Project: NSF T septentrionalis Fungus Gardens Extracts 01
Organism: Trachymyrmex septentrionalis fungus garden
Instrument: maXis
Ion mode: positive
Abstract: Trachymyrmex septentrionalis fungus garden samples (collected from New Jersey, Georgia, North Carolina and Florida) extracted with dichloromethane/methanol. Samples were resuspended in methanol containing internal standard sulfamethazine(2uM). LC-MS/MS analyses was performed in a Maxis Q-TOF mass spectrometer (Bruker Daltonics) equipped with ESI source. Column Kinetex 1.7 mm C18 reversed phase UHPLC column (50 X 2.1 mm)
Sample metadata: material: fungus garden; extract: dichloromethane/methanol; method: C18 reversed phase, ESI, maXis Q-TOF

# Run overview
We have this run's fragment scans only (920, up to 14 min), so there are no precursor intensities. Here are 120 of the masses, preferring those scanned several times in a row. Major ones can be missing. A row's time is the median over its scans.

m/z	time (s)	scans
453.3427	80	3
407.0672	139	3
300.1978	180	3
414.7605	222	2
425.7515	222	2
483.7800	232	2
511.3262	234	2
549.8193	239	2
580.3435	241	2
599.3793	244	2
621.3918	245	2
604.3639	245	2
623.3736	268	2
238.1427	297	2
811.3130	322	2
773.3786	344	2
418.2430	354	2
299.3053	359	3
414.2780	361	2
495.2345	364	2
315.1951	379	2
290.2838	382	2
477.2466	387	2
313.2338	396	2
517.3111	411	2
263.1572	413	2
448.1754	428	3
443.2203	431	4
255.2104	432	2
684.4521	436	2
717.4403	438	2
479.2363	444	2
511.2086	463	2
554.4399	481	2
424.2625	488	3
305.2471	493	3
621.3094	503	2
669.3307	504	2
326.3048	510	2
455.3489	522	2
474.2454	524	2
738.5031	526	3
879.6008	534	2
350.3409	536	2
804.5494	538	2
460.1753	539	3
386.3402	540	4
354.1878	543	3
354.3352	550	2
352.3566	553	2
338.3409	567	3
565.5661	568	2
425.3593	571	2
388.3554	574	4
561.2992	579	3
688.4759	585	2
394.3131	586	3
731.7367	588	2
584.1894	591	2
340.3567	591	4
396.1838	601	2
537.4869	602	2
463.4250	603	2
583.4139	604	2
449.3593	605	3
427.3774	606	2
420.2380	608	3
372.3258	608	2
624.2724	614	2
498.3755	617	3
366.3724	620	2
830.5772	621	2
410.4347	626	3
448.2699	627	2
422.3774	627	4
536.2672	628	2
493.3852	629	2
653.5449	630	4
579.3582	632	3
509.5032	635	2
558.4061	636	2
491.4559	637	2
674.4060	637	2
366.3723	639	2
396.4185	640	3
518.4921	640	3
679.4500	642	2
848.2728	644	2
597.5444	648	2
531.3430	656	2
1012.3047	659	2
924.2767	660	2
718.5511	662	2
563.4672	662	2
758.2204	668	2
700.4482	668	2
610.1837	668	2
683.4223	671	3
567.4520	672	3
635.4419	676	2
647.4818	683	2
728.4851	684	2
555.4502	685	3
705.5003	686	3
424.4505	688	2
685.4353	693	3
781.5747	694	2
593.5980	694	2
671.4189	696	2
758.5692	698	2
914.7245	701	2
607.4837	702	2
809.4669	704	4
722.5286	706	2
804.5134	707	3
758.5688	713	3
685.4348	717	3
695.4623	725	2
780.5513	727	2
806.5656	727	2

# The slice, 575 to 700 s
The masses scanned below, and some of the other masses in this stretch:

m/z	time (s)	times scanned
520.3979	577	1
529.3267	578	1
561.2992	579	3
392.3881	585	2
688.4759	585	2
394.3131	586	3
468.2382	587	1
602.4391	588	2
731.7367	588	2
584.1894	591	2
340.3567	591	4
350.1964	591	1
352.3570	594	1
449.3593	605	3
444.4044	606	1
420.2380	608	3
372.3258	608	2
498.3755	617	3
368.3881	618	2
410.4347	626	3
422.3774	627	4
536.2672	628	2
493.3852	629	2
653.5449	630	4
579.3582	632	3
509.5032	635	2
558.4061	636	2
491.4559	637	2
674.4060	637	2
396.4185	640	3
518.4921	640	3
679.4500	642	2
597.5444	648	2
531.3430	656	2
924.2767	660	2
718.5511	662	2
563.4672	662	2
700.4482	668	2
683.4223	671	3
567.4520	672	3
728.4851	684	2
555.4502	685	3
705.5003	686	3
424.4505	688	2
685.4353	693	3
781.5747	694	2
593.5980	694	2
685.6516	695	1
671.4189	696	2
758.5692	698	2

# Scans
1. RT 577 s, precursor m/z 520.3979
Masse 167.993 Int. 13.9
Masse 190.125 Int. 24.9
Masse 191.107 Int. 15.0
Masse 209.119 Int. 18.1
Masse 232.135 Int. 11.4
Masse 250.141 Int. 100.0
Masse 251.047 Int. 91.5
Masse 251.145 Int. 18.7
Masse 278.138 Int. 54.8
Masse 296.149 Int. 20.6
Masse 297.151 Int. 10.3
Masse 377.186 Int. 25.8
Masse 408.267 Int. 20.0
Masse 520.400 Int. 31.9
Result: Tentative composition C31H54NO5+. This scan alone may not settle the call.

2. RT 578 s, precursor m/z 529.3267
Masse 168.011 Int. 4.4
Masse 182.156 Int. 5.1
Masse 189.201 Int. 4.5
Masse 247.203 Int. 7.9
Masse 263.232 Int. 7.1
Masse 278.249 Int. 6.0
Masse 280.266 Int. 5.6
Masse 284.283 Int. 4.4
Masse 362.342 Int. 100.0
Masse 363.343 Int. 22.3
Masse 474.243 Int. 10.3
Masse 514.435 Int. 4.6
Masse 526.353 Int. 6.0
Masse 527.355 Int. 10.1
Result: Tentative composition C30H45N2O6+.

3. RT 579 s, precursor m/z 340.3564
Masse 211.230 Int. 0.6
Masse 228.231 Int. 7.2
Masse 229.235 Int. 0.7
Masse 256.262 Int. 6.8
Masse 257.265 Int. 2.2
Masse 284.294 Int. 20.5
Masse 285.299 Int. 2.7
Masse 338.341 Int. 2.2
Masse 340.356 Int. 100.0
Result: Likely formula C22H45NO ([M+H]+, ion C22H46NO+).
Fragment ions: 228.231 C14H30NO+ loss of C8H16; 256.262 C16H34NO+ loss of C6H12; 284.294 C18H38NO+ loss of C4H8; 340.356 C22H46NO+ (precursor)

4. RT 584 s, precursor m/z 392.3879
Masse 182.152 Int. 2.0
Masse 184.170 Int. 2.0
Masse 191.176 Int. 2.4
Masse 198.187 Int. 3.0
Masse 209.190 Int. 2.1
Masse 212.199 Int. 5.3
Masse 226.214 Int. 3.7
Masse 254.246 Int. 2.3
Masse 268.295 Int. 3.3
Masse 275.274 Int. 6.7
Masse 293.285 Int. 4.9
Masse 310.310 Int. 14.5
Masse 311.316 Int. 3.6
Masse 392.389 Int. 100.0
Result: Tentative composition C26H50NO+. This scan alone may not settle the call.

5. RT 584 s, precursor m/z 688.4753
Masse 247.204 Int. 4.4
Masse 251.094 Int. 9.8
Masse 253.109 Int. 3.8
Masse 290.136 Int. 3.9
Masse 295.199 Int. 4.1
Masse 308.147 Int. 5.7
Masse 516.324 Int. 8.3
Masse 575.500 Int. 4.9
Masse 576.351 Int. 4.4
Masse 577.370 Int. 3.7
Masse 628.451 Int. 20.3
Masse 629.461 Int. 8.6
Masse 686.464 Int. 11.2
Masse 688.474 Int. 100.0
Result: Tentative composition C38H67NNaO8+. This scan alone may not settle the call.
Fragment ions: 247.204 C17H27O+; 251.094 C16H13NO2+•; 253.109 C16H15NO2+•; 290.136 C14H21NNaO4+; 308.147 C14H23NNaO5+; 576.351 C30H51NNaO8+ loss of C8H16; 577.370 C31H54NaO8+ loss of C7H13N; 629.461 C36H64NNaO6+•; 688.474 C38H67NNaO8+ (precursor)

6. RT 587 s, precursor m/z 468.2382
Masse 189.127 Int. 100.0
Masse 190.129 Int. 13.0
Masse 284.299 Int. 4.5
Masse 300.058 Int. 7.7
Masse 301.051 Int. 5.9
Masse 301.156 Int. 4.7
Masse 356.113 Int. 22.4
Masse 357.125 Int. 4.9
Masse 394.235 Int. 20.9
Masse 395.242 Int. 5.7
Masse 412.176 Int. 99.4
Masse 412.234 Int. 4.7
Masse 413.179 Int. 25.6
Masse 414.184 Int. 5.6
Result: Tentative composition C27H34NO6+. This scan alone may not settle the call.
Fragment ions: 189.127 C13H17O+; 356.113 C19H18NO6+ loss of C8H16; 412.176 C23H26NO6+ loss of C4H8

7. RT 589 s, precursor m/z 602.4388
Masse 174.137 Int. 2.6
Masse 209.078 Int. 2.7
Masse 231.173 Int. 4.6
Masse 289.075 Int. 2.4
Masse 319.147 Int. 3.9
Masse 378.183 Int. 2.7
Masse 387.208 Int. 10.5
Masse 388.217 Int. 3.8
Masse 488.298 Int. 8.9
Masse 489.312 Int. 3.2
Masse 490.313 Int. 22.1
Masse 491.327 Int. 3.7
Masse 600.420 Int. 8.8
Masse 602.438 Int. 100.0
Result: Tentative composition C34H61NNaO6+.

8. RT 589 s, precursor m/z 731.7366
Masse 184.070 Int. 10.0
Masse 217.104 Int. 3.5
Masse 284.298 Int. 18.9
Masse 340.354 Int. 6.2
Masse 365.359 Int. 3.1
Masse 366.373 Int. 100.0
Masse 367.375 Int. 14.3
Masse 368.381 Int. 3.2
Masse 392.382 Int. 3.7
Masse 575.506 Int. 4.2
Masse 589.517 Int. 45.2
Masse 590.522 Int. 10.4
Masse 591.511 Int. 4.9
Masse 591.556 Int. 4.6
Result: Tentative composition C48H95N2O2+. This scan alone may not settle the call.
Fragment ions: 366.373 C24H48NO+

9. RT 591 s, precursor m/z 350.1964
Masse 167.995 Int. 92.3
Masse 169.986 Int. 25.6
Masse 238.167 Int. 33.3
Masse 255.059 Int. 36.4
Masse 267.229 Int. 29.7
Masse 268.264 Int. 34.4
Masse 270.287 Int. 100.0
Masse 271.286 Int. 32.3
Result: Tentative composition C20H32NS2+. This scan alone may not settle the call. Some main peaks are unassigned, so the spectrum may be mixed.

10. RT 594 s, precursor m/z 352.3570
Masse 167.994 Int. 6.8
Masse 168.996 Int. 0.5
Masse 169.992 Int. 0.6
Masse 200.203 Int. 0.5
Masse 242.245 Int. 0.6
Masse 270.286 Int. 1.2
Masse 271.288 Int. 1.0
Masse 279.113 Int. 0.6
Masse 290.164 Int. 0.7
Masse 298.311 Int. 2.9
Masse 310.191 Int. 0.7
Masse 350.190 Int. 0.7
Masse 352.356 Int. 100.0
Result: Tentative composition C23H46NO+. This scan alone may not settle the call.

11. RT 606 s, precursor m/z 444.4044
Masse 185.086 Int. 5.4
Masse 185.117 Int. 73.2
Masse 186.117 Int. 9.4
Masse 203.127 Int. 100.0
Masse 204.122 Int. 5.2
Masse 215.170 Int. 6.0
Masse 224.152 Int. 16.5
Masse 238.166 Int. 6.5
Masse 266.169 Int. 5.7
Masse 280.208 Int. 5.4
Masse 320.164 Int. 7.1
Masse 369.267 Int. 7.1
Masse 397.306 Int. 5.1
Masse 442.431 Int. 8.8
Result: Ion formula C26H54NO4+; adduct and structure open. Likely class: Fatty Acyls.
Fragment ions: 185.117 C10H17O3+; 203.127 C10H19O4+; 204.122 C9H18NO4+
Candidates for C26H50O4 [M+NH4]+, with the chance of each: Dioctyl sebacate, CCCCCCCCOC(=O)CCCCCCCCC(=O)OCCCCCCCC: 0.24; bis (2ethylhexyl) sebacate, CCCCC(CC)COC(=O)CCCCCCCCC(=O)OCC(CC)CCCC: 0.12; 10-O-octan-2-yl 1-O-octyl decanedioate, CCCCCCCCOC(=O)CCCCCCCCC(=O)OC(C)CCCCCC: 0.05; other: 0.59

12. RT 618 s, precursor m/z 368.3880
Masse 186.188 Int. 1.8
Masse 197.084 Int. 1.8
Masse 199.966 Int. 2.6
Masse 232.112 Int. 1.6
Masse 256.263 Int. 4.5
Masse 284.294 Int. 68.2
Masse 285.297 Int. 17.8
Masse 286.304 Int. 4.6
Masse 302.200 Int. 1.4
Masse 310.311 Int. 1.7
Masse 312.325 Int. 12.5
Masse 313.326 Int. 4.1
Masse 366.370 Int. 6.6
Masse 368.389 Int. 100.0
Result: Likely formula C24H49NO ([M+H]+, ion C24H50NO+).
Fragment ions: 256.263 C16H34NO+ loss of C8H16; 284.294 C18H38NO+ loss of C6H12; 312.325 C20H42NO+ loss of C4H8; 368.389 C24H50NO+ (precursor)
Candidates for C24H49NO [M+H]+, with the chance of each: N-hexyloctadecanamide, CCCCCCCCCCCCCCCCCC(=O)NCCCCCC: 0.20; other: 0.80

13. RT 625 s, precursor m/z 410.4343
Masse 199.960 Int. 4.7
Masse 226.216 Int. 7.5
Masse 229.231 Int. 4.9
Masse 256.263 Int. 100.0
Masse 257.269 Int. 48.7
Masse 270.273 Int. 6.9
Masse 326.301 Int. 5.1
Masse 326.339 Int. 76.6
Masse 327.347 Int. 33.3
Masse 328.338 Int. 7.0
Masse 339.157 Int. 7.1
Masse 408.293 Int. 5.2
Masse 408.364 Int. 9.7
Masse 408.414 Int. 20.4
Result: Tentative composition C27H56NO+.

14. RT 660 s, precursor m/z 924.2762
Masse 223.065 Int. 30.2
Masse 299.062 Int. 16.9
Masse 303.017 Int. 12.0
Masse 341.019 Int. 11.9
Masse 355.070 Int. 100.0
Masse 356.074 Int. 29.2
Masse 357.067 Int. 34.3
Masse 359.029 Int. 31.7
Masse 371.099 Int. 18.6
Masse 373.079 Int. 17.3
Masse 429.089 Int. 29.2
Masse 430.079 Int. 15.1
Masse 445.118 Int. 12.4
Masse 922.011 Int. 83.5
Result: Reads as siloxane background ion.

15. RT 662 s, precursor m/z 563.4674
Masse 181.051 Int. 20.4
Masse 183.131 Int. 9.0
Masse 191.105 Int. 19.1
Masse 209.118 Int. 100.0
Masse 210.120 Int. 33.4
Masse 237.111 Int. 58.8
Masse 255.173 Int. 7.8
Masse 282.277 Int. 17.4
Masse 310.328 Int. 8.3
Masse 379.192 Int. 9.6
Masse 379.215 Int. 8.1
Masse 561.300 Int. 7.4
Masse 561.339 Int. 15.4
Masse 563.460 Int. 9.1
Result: Tentative composition C35H63O5+.
Fragment ions: 209.118 C12H17O3+; 237.111 C13H17O4+; 563.460 C35H63O5+ (precursor)

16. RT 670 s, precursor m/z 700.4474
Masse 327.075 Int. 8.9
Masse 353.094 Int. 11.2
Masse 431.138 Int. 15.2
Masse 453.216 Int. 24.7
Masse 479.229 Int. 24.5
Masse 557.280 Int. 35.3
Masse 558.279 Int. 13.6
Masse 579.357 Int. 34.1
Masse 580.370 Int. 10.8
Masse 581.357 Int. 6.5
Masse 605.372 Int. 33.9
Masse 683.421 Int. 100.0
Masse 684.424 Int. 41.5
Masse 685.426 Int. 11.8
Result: Formula only (level 4): C42H64NO4P, [M+Na]+.
Fragment ions: 327.075 C16H17NaO4P+; 431.138 C24H25NaO4P+; 453.216 C25H35NaO4P+; 479.229 C27H37NaO4P+; 557.280 C33H43NaO4P+ loss of C9H21N; 605.372 C36H55NaO4P+ loss of C6H9N; 683.421 C42H61NaO4P+ loss of NH3

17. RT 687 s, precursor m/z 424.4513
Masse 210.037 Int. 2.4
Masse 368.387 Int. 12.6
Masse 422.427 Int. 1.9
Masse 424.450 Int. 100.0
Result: Ion formula C28H58NO+; adduct and structure open. Likely class: Fatty Acyls.
Fragment ions: 368.387 C24H50NO+ loss of C4H8; 424.450 C28H58NO+ (precursor)
Candidates for C28H57NO [M+H]+, with the chance of each: CCCCCCCCCCCCCCCCCCCCCCCC(=O)NCC(C)C (in silico): 0.11; N-tetradecyltetradecanamide, CCCCCCCCCCCCCCNC(=O)CCCCCCCCCCCCC: 0.04; N,N-dibutylicosanamide, CCCCCCCCCCCCCCCCCCCC(=O)N(CCCC)CCCC: 0.04; other: 0.81

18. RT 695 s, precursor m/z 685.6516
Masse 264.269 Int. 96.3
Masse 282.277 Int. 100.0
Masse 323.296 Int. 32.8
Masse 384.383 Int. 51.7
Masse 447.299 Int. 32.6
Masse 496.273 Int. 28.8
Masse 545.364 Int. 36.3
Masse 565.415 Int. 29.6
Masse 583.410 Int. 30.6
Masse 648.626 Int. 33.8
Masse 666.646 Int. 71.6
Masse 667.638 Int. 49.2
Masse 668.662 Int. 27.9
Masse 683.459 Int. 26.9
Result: Tentative composition C42H86NO5+. The selected precursor is its M+1 isotope peak.

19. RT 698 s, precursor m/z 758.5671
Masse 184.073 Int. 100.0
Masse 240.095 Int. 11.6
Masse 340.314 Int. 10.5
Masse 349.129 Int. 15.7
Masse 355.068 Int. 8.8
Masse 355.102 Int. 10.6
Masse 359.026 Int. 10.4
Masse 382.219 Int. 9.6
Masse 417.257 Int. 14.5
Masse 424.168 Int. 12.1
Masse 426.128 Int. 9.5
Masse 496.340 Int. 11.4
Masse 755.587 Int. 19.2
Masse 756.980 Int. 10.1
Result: Lipid: PC 34:2 (C42H80NO8P, [M+H]+).
Fragment ions: 184.073 C5H15NO4P+; 496.340 C24H51NO7P+

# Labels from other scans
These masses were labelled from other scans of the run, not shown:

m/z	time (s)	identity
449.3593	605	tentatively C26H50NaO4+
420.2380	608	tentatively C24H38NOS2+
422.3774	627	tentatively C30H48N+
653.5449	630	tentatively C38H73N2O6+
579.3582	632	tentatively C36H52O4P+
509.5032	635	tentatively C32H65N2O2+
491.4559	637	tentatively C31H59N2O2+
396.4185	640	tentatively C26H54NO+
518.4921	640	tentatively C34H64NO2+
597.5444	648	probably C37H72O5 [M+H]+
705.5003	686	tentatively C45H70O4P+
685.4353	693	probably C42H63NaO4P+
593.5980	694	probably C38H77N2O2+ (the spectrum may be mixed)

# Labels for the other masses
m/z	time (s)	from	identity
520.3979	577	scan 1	tentatively C31H54NO5+
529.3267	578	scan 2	tentatively C30H45N2O6+
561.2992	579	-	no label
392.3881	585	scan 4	tentatively C26H50NO+
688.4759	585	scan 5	tentatively C38H67NNaO8+
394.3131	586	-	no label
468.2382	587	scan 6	tentatively C27H34NO6+
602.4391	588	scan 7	tentatively C34H61NNaO6+
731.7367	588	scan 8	tentatively C48H95N2O2+
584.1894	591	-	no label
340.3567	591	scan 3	probably C22H45NO [M+H]+
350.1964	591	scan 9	tentatively C20H32NS2+ (the spectrum may be mixed)
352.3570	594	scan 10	tentatively C23H46NO+
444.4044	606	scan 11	C26H54NO4+
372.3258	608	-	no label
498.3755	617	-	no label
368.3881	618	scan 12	probably C24H49NO [M+H]+
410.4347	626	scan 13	tentatively C27H56NO+
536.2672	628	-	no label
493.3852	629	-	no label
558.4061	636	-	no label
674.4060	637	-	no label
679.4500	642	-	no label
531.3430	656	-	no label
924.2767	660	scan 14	probably a siloxane background ion
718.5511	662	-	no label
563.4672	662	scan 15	tentatively C35H63O5+
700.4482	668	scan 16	probably C42H64NO4P [M+Na]+
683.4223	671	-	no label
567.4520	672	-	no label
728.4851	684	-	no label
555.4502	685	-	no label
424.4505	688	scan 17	C28H58NO+
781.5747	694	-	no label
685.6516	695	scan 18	perhaps an isotope peak of C42H86NO5+
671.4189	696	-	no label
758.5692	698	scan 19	PC 34:2, C42H80NO8P [M+H]+